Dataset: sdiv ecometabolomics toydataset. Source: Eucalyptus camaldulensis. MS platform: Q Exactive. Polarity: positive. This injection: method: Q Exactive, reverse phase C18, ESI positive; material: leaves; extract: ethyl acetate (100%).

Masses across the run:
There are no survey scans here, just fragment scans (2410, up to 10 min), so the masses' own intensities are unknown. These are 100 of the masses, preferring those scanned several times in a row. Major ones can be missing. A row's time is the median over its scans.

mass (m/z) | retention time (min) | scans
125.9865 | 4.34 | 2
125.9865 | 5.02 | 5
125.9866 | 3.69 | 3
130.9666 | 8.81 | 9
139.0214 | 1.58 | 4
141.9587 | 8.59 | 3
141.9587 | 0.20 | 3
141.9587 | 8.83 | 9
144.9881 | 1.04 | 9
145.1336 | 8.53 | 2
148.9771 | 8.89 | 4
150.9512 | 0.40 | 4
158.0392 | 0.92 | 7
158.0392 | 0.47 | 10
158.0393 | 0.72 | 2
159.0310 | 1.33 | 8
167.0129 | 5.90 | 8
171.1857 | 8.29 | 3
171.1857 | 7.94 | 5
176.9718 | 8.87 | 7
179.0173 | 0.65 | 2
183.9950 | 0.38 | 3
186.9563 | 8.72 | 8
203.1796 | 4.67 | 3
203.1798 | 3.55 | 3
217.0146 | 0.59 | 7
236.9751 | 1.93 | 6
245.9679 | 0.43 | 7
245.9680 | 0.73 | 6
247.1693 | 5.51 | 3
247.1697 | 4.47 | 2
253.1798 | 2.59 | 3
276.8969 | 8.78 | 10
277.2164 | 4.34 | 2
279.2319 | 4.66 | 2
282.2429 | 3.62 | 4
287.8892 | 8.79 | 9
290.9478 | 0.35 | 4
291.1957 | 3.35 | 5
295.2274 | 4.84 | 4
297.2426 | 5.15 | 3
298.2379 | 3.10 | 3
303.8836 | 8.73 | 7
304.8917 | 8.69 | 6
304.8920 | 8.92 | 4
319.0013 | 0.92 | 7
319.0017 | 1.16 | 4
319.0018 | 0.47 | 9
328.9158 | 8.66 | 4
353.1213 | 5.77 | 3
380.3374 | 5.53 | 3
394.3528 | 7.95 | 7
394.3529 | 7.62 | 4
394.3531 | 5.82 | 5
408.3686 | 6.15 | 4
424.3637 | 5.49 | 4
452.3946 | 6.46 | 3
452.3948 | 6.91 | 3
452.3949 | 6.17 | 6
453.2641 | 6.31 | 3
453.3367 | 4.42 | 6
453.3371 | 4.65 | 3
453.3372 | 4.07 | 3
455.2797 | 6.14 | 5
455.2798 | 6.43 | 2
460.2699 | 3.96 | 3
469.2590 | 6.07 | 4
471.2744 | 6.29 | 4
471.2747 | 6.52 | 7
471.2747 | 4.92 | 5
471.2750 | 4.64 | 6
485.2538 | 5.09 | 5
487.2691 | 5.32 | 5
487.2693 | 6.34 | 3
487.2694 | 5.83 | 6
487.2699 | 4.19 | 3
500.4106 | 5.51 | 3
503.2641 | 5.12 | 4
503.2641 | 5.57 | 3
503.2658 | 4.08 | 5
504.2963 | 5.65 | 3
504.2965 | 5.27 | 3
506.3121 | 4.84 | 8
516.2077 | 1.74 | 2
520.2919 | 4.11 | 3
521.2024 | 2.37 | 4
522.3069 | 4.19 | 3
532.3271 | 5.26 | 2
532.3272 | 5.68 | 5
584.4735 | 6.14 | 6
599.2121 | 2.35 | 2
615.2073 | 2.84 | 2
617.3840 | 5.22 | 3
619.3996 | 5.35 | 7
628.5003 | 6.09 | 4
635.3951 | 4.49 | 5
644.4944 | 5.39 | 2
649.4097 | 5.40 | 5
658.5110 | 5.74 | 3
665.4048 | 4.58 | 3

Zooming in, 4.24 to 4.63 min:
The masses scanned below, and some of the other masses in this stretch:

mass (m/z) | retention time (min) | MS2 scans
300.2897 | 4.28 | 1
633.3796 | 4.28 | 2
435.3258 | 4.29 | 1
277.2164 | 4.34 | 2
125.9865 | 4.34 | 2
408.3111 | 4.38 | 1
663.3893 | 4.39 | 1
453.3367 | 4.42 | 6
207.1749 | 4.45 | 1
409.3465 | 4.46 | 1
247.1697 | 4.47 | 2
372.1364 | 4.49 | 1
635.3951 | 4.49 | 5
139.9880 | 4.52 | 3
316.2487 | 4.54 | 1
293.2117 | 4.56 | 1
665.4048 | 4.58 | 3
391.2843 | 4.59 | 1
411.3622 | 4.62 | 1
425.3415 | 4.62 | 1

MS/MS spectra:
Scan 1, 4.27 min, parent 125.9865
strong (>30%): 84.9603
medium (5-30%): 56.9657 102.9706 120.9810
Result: Reads as calcium adduct ion (CaC3H4NO2+). (p = 0.65)

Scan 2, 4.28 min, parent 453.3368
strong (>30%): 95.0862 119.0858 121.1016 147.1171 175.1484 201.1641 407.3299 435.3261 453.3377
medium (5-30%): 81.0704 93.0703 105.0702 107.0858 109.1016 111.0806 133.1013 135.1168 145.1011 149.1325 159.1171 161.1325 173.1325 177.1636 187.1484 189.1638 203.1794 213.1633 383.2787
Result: Ion formula C30H45O3+; adduct and structure open. (p = 1.00). Class: Prenol lipids.
Fragment ions:
  453.3377 = C30H45O3+ precursor
  435.3261 = C30H43O2+
  407.3299 = C29H43O+
  213.1633 = C16H21+
  203.1794 = C15H23+
  201.1641 = C15H21+
  189.1638 = C14H21+
  187.1484 = C14H19+
  177.1636 = C13H21+
  175.1484 = C13H19+
  173.1325 = C13H17+
  161.1325 = C12H17+
  159.1171 = C12H15+
  149.1325 = C11H17+
  147.1171 = C11H15+
  145.1011 = C11H13+
  135.1168 = C10H15+
  133.1013 = C10H13+
  121.1016 = C9H13+
  119.0858 = C9H11+
  111.0806 = C7H11O+
  109.1016 = C8H13+
  107.0858 = C8H11+
  105.0702 = C8H9+
  95.0862 = C7H11+
  93.0703 = C7H9+
  81.0704 = C6H9+

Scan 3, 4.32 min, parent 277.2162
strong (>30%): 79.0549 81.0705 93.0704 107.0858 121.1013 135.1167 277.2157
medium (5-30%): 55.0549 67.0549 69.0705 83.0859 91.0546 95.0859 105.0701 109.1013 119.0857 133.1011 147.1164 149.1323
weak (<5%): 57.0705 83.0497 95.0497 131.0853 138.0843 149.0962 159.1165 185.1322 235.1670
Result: Ion formula C18H29O2+; adduct and structure open. (p = 1.00). Class: Fatty Acyls.
Fragment ions:
  277.2157 = C18H29O2+ precursor
  149.1323 = C11H17+
  147.1164 = C11H15+
  135.1167 = C10H15+
  133.1011 = C10H13+
  121.1013 = C9H13+
  119.0857 = C9H11+
  109.1013 = C8H13+
  107.0858 = C8H11+
  105.0701 = C8H9+
  95.0859 = C7H11+
  95.0497 = C6H7O+
  93.0704 = C7H9+
  91.0546 = C7H7+
  83.0859 = C6H11+
  81.0705 = C6H9+
  79.0549 = C6H7+
  69.0705 = C5H9+
  67.0549 = C5H7+
  55.0549 = C4H7+

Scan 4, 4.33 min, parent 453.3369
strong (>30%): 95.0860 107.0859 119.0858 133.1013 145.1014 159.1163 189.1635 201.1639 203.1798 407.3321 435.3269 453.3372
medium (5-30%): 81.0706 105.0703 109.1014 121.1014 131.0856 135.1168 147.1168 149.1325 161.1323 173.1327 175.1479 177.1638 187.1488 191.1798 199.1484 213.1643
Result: Ion formula C30H45O3+; adduct and structure open. (p = 1.00). Class: Prenol lipids.
Fragment ions:
  453.3372 = C30H45O3+ precursor
  435.3269 = C30H43O2+
  407.3321 = C29H43O+
  213.1643 = C16H21+
  203.1798 = C15H23+
  201.1639 = C15H21+
  199.1484 = C15H19+
  191.1798 = C14H23+
  189.1635 = C14H21+
  187.1488 = C14H19+
  177.1638 = C13H21+
  175.1479 = C13H19+
  173.1327 = C13H17+
  161.1323 = C12H17+
  159.1163 = C12H15+
  149.1325 = C11H17+
  147.1168 = C11H15+
  145.1014 = C11H13+
  135.1168 = C10H15+
  133.1013 = C10H13+
  131.0856 = C10H11+
  121.1014 = C9H13+
  119.0858 = C9H11+
  109.1014 = C8H13+
  107.0859 = C8H11+
  105.0703 = C8H9+
  95.0860 = C7H11+
  81.0706 = C6H9+

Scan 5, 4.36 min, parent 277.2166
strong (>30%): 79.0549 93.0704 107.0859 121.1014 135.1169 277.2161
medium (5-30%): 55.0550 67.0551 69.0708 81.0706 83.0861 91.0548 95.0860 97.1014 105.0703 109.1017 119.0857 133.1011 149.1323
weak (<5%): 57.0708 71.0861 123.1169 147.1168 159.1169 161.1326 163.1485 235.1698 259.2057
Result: Ion formula C18H29O2+; adduct and structure open. (p = 1.00). Class: Fatty Acyls.
Fragment ions:
  277.2161 = C18H29O2+ precursor
  235.1698 = C15H23O2+
  149.1323 = C11H17+
  147.1168 = C11H15+
  135.1169 = C10H15+
  133.1011 = C10H13+
  121.1014 = C9H13+
  119.0857 = C9H11+
  109.1017 = C8H13+
  107.0859 = C8H11+
  105.0703 = C8H9+
  97.1014 = C7H13+
  95.0860 = C7H11+
  93.0704 = C7H9+
  91.0548 = C7H7+
  83.0861 = C6H11+
  81.0706 = C6H9+
  79.0549 = C6H7+
  69.0708 = C5H9+
  67.0551 = C5H7+
  57.0708 = C4H9+
  55.0550 = C4H7+

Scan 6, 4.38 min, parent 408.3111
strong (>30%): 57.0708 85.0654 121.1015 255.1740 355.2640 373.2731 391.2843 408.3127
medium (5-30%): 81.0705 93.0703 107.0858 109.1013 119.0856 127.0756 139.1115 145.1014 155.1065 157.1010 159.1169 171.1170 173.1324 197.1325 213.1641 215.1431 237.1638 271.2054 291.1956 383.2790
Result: C24H42NO4+; most likely C24H38O4 as [M+NH4]+. No structure assigned. (p = 0.98).
Fragment ions:
  408.3127 = C24H42NO4+ precursor
  391.2843 = C24H39O4+
  373.2731 = C24H37O3+
  355.2640 = C24H35O2+
  291.1956 = C18H27O3+
  215.1431 = C15H19O+
  213.1641 = C16H21+
  197.1325 = C15H17+
  173.1324 = C13H17+
  171.1170 = C13H15+
  159.1169 = C12H15+
  157.1010 = C12H13+
  155.1065 = C9H15O2+
  145.1014 = C11H13+
  139.1115 = C9H15O+
  127.0756 = C7H11O2+
  121.1015 = C9H13+
  119.0856 = C9H11+
  109.1013 = C8H13+
  107.0858 = C8H11+
  93.0703 = C7H9+
  85.0654 = C5H9O+
  81.0705 = C6H9+
  57.0708 = C4H9+

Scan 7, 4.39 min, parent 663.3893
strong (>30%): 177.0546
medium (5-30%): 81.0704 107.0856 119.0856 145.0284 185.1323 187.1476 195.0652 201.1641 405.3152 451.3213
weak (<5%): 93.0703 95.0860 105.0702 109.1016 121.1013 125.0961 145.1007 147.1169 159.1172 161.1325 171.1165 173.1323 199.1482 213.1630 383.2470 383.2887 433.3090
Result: C40H55O8+; most likely C40H54O8 as [M+H]+. No structure assigned. (p = 0.82).
Fragment ions:
  451.3213 = C30H43O3+
  405.3152 = C29H41O+
  201.1641 = C15H21+
  199.1482 = C15H19+
  195.0652 = C10H11O4+
  185.1323 = C14H17+
  177.0546 = C10H9O3+
  171.1165 = C13H15+
  145.0284 = C9H5O2+
  119.0856 = C9H11+
  107.0856 = C8H11+
  95.0860 = C7H11+
  81.0704 = C6H9+

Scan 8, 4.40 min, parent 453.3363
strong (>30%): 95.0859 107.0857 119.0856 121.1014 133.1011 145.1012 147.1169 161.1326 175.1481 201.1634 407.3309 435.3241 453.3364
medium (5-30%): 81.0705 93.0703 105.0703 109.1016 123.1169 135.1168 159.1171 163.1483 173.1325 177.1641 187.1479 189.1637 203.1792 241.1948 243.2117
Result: Ion formula C30H45O3+; adduct and structure open. (p = 1.00). Class: Prenol lipids.
Fragment ions:
  453.3364 = C30H45O3+ precursor
  407.3309 = C29H43O+
  243.2117 = C18H27+
  241.1948 = C18H25+
  203.1792 = C15H23+
  201.1634 = C15H21+
  189.1637 = C14H21+
  187.1479 = C14H19+
  177.1641 = C13H21+
  175.1481 = C13H19+
  173.1325 = C13H17+
  163.1483 = C12H19+
  161.1326 = C12H17+
  159.1171 = C12H15+
  147.1169 = C11H15+
  145.1012 = C11H13+
  135.1168 = C10H15+
  133.1011 = C10H13+
  123.1169 = C9H15+
  121.1014 = C9H13+
  119.0856 = C9H11+
  109.1016 = C8H13+
  107.0857 = C8H11+
  105.0703 = C8H9+
  95.0859 = C7H11+
  93.0703 = C7H9+
  81.0705 = C6H9+

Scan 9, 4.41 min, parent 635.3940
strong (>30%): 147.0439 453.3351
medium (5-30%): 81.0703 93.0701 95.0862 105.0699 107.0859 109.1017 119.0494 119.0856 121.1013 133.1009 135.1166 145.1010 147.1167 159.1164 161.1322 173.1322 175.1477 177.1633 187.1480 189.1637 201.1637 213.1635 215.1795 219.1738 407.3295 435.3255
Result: C39H55O7+; most likely C39H54O7 as [M+H]+. No structure assigned. (p = 0.95).
Fragment ions:
  435.3255 = C30H43O2+
  219.1738 = C15H23O+
  215.1795 = C16H23+
  213.1635 = C16H21+
  201.1637 = C15H21+
  189.1637 = C14H21+
  187.1480 = C14H19+
  177.1633 = C13H21+
  175.1477 = C13H19+
  173.1322 = C13H17+
  161.1322 = C12H17+
  159.1164 = C12H15+
  147.1167 = C11H15+
  147.0439 = C9H7O2+
  145.1010 = C11H13+
  135.1166 = C10H15+
  133.1009 = C10H13+
  121.1013 = C9H13+
  119.0856 = C9H11+
  119.0494 = C8H7O+
  109.1017 = C8H13+
  107.0859 = C8H11+
  105.0699 = C8H9+
  95.0862 = C7H11+
  93.0701 = C7H9+
  81.0703 = C6H9+

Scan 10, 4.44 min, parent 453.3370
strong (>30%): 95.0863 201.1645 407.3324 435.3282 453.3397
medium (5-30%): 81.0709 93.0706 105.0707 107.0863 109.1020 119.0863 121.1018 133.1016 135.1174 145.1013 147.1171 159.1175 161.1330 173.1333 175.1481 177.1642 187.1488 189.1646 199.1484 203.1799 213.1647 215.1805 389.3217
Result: Ion formula C30H45O3+; adduct and structure open. (p = 1.00). Class: Prenol lipids.
Fragment ions:
  453.3397 = C30H45O3+ precursor
  435.3282 = C30H43O2+
  407.3324 = C29H43O+
  389.3217 = C29H41+
  215.1805 = C16H23+
  213.1647 = C16H21+
  203.1799 = C15H23+
  201.1645 = C15H21+
  199.1484 = C15H19+
  189.1646 = C14H21+
  187.1488 = C14H19+
  177.1642 = C13H21+
  175.1481 = C13H19+
  173.1333 = C13H17+
  161.1330 = C12H17+
  159.1175 = C12H15+
  147.1171 = C11H15+
  145.1013 = C11H13+
  135.1174 = C10H15+
  133.1016 = C10H13+
  121.1018 = C9H13+
  119.0863 = C9H11+
  109.1020 = C8H13+
  107.0863 = C8H11+
  105.0707 = C8H9+
  95.0863 = C7H11+
  93.0706 = C7H9+
  81.0709 = C6H9+

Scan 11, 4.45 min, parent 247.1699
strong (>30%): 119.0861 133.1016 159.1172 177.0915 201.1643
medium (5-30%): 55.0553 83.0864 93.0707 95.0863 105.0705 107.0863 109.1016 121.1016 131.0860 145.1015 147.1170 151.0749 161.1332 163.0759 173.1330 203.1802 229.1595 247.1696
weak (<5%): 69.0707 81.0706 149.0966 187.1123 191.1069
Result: Ion formula C16H23O2+; adduct and structure open. (p = 1.00).
Fragment ions:
  247.1696 = C16H23O2+ precursor
  229.1595 = C16H21O+
  203.1802 = C15H23+
  201.1643 = C15H21+
  191.1069 = C12H15O2+
  187.1123 = C13H15O+
  177.0915 = C11H13O2+
  173.1330 = C13H17+
  163.0759 = C10H11O2+
  161.1332 = C12H17+
  159.1172 = C12H15+
  151.0749 = C9H11O2+
  149.0966 = C10H13O+
  147.1170 = C11H15+
  145.1015 = C11H13+
  133.1016 = C10H13+
  131.0860 = C10H11+
  121.1016 = C9H13+
  119.0861 = C9H11+
  109.1016 = C8H13+
  107.0863 = C8H11+
  105.0705 = C8H9+
  95.0863 = C7H11+
  93.0707 = C7H9+
  83.0864 = C6H11+
  81.0706 = C6H9+
  69.0707 = C5H9+
  55.0553 = C4H7+

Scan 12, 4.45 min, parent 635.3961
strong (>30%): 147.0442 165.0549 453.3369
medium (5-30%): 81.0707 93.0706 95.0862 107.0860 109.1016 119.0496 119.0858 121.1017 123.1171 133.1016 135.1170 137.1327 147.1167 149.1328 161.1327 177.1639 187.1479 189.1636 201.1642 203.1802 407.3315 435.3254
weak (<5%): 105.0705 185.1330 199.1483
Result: C39H55O7+; most likely C39H54O7 as [M+H]+. No structure assigned. (p = 0.97).
Fragment ions:
  453.3369 = C30H45O3+
  435.3254 = C30H43O2+
  407.3315 = C29H43O+
  203.1802 = C15H23+
  201.1642 = C15H21+
  199.1483 = C15H19+
  189.1636 = C14H21+
  187.1479 = C14H19+
  185.1330 = C14H17+
  177.1639 = C13H21+
  165.0549 = C9H9O3+
  161.1327 = C12H17+
  149.1328 = C11H17+
  147.1167 = C11H15+
  147.0442 = C9H7O2+
  137.1327 = C10H17+
  135.1170 = C10H15+
  133.1016 = C10H13+
  123.1171 = C9H15+
  121.1017 = C9H13+
  119.0858 = C9H11+
  119.0496 = C8H7O+
  109.1016 = C8H13+
  107.0860 = C8H11+
  105.0705 = C8H9+
  95.0862 = C7H11+
  93.0706 = C7H9+
  81.0707 = C6H9+

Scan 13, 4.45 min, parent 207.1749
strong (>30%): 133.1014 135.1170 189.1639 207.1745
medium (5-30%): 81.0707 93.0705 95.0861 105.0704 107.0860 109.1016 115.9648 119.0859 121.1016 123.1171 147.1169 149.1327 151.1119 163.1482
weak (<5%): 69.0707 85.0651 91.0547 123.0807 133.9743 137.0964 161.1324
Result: Ion formula C14H23O+; adduct and structure open. (p = 1.00).
Fragment ions:
  207.1745 = C14H23O+ precursor
  189.1639 = C14H21+
  163.1482 = C12H19+
  151.1119 = C10H15O+
  149.1327 = C11H17+
  147.1169 = C11H15+
  137.0964 = C9H13O+
  135.1170 = C10H15+
  133.1014 = C10H13+
  123.1171 = C9H15+
  121.1016 = C9H13+
  119.0859 = C9H11+
  109.1016 = C8H13+
  107.0860 = C8H11+
  105.0704 = C8H9+
  95.0861 = C7H11+
  93.0705 = C7H9+
  81.0707 = C6H9+
  69.0707 = C5H9+

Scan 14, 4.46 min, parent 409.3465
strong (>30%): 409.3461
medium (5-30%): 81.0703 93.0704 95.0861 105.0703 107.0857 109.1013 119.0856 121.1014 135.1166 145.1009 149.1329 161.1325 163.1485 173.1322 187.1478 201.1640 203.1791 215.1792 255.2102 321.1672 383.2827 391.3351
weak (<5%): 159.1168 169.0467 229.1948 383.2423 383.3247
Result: Ion formula C29H45O+; adduct and structure open. (p = 0.90).
Fragment ions:
  409.3461 = C29H45O+ precursor
  391.3351 = C29H43+
  255.2102 = C19H27+
  229.1948 = C17H25+
  215.1792 = C16H23+
  203.1791 = C15H23+
  201.1640 = C15H21+
  187.1478 = C14H19+
  173.1322 = C13H17+
  163.1485 = C12H19+
  161.1325 = C12H17+
  159.1168 = C12H15+
  149.1329 = C11H17+
  145.1009 = C11H13+
  135.1166 = C10H15+
  121.1014 = C9H13+
  119.0856 = C9H11+
  109.1013 = C8H13+
  107.0857 = C8H11+
  105.0703 = C8H9+
  95.0861 = C7H11+
  93.0704 = C7H9+
  81.0703 = C6H9+

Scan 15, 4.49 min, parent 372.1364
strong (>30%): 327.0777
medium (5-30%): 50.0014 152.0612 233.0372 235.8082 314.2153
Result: Best ion formula, uncertain: C20H23NO4P+. (p = 0.50).
Fragment ions:
  327.0777 = C18H16O4P+
  233.0372 = C12H10O3P+

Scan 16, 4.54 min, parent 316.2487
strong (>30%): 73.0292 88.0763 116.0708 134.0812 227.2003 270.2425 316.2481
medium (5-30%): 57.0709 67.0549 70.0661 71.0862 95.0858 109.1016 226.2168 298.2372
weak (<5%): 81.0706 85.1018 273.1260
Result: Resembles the [M+H]+ spectrum of Lauryl diethanolamide (CCCCCCCCCCCC(=O)N(CCO)CCO, m/z 288.2533); the precursor differs by +CO. Ion C17H34NO4+, neutral C17H33NO4. The formula is firmer than the structure.
Fragment ions:
  316.2481 = C17H34NO4+ precursor
  298.2372 = C17H32NO3+
  270.2425 = C16H32NO2+
  227.2003 = C14H27O2+
  226.2168 = C14H28NO+
  134.0812 = C5H12NO3+
  116.0708 = C5H10NO2+
  109.1016 = C8H13+
  95.0858 = C7H11+
  88.0763 = C4H10NO+
  85.1018 = C6H13+
  81.0706 = C6H9+
  73.0292 = C3H5O2+
  71.0862 = C5H11+
  70.0661 = C4H8N+
  67.0549 = C5H7+
  57.0709 = C4H9+

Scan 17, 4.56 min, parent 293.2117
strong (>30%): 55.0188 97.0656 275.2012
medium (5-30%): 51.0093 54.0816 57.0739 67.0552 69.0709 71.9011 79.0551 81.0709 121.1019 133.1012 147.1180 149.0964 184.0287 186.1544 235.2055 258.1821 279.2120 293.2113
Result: C18H29O3+; most likely C18H28O3 as [M+H]+. No structure assigned. (p = 0.77).
Fragment ions:
  293.2113 = C18H29O3+ precursor
  275.2012 = C18H27O2+
  235.2055 = C16H27O+
  149.0964 = C10H13O+
  147.1180 = C11H15+
  133.1012 = C10H13+
  121.1019 = C9H13+
  97.0656 = C6H9O+
  81.0709 = C6H9+
  79.0551 = C6H7+
  69.0709 = C5H9+
  67.0552 = C5H7+
  55.0188 = C3H3O+

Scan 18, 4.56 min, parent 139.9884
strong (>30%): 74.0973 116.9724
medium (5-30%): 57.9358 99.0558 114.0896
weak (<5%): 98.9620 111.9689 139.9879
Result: Likely inorganic or metal-containing ion. This scan alone may not settle the call. (p = 0.78)

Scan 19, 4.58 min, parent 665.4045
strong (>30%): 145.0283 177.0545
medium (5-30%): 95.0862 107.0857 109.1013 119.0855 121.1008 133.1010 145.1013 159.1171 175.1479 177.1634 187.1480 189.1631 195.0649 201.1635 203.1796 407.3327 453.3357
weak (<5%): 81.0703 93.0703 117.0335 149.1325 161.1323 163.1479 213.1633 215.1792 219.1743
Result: C40H57O8+; most likely C40H56O8 as [M+H]+. No structure assigned. (p = 0.98). Class: Prenol lipids.
Fragment ions:
  453.3357 = C30H45O3+
  407.3327 = C29H43O+
  215.1792 = C16H23+
  203.1796 = C15H23+
  201.1635 = C15H21+
  195.0649 = C10H11O4+
  187.1480 = C14H19+
  177.1634 = C13H21+
  177.0545 = C10H9O3+
  175.1479 = C13H19+
  163.1479 = C12H19+
  161.1323 = C12H17+
  159.1171 = C12H15+
  149.1325 = C11H17+
  145.1013 = C11H13+
  145.0283 = C9H5O2+
  133.1010 = C10H13+
  121.1008 = C9H13+
  119.0855 = C9H11+
  109.1013 = C8H13+
  107.0857 = C8H11+
  95.0862 = C7H11+
  81.0703 = C6H9+
Chance of each structure for C40H56O8 [M+H]+:
  3-O-trans-Feruloyleuscaphic acid, COc1cc(C=CC(=O)OC2C(O)CC3(C)C(CCC4(C)C3CC=C3C5C(C(=O)O)(CCC(C)C5(C)O)CCC34C)C2(C)C)ccc1O (0.14)
  COc1cc(C=CC(=O)OCC2(C)C(O)C(O)CC3(C)C2CCC2(C)C3CC=C3C4CC(C)(C)CCC4(C(=O)O)CCC32C)ccc1O (in silico) (0.03)
  not listed (0.83)

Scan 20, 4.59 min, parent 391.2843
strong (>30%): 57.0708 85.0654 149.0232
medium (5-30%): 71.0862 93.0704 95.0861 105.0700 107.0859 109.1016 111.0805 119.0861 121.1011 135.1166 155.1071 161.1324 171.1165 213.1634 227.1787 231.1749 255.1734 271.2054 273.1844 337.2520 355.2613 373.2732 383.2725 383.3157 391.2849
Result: Ion formula C24H39O4+; adduct and structure open. (p = 0.98).
Fragment ions:
  391.2849 = C24H39O4+ precursor
  373.2732 = C24H37O3+
  337.2520 = C24H33O+
  273.1844 = C18H25O2+
  271.2054 = C19H27O+
  231.1749 = C16H23O+
  213.1634 = C16H21+
  171.1165 = C13H15+
  161.1324 = C12H17+
  155.1071 = C9H15O2+
  149.0232 = C8H5O3+
  135.1166 = C10H15+
  121.1011 = C9H13+
  119.0861 = C9H11+
  111.0805 = C7H11O+
  109.1016 = C8H13+
  107.0859 = C8H11+
  105.0700 = C8H9+
  95.0861 = C7H11+
  93.0704 = C7H9+
  85.0654 = C5H9O+
  71.0862 = C5H11+
  57.0708 = C4H9+

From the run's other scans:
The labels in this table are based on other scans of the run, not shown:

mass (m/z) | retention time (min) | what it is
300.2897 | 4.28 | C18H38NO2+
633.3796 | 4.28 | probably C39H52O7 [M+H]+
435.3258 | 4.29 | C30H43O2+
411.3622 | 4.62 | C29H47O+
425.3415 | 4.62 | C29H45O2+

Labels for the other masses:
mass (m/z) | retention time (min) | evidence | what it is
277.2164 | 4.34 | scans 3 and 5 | C18H29O2+
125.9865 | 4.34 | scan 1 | probably a calcium adduct ion
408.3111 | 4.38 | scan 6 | probably C24H38O4 [M+NH4]+
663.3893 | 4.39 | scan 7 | probably C40H54O8 [M+H]+
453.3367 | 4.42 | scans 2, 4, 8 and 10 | C30H45O3+
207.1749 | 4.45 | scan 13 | C14H23O+
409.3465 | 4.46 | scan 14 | C29H45O+
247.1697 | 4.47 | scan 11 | C16H23O2+
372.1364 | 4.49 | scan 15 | tentatively C20H23NO4P+
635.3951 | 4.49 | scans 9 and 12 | probably C39H54O7 [M+H]+
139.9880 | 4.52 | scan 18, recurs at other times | probably an inorganic or metal-containing ion (perhaps background, or a peak's tail)
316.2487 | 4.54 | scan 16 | probably C17H33NO4 [M+H]+
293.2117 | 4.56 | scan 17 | probably C18H28O3 [M+H]+
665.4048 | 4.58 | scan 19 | probably C40H56O8 [M+H]+
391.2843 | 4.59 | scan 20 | C24H39O4+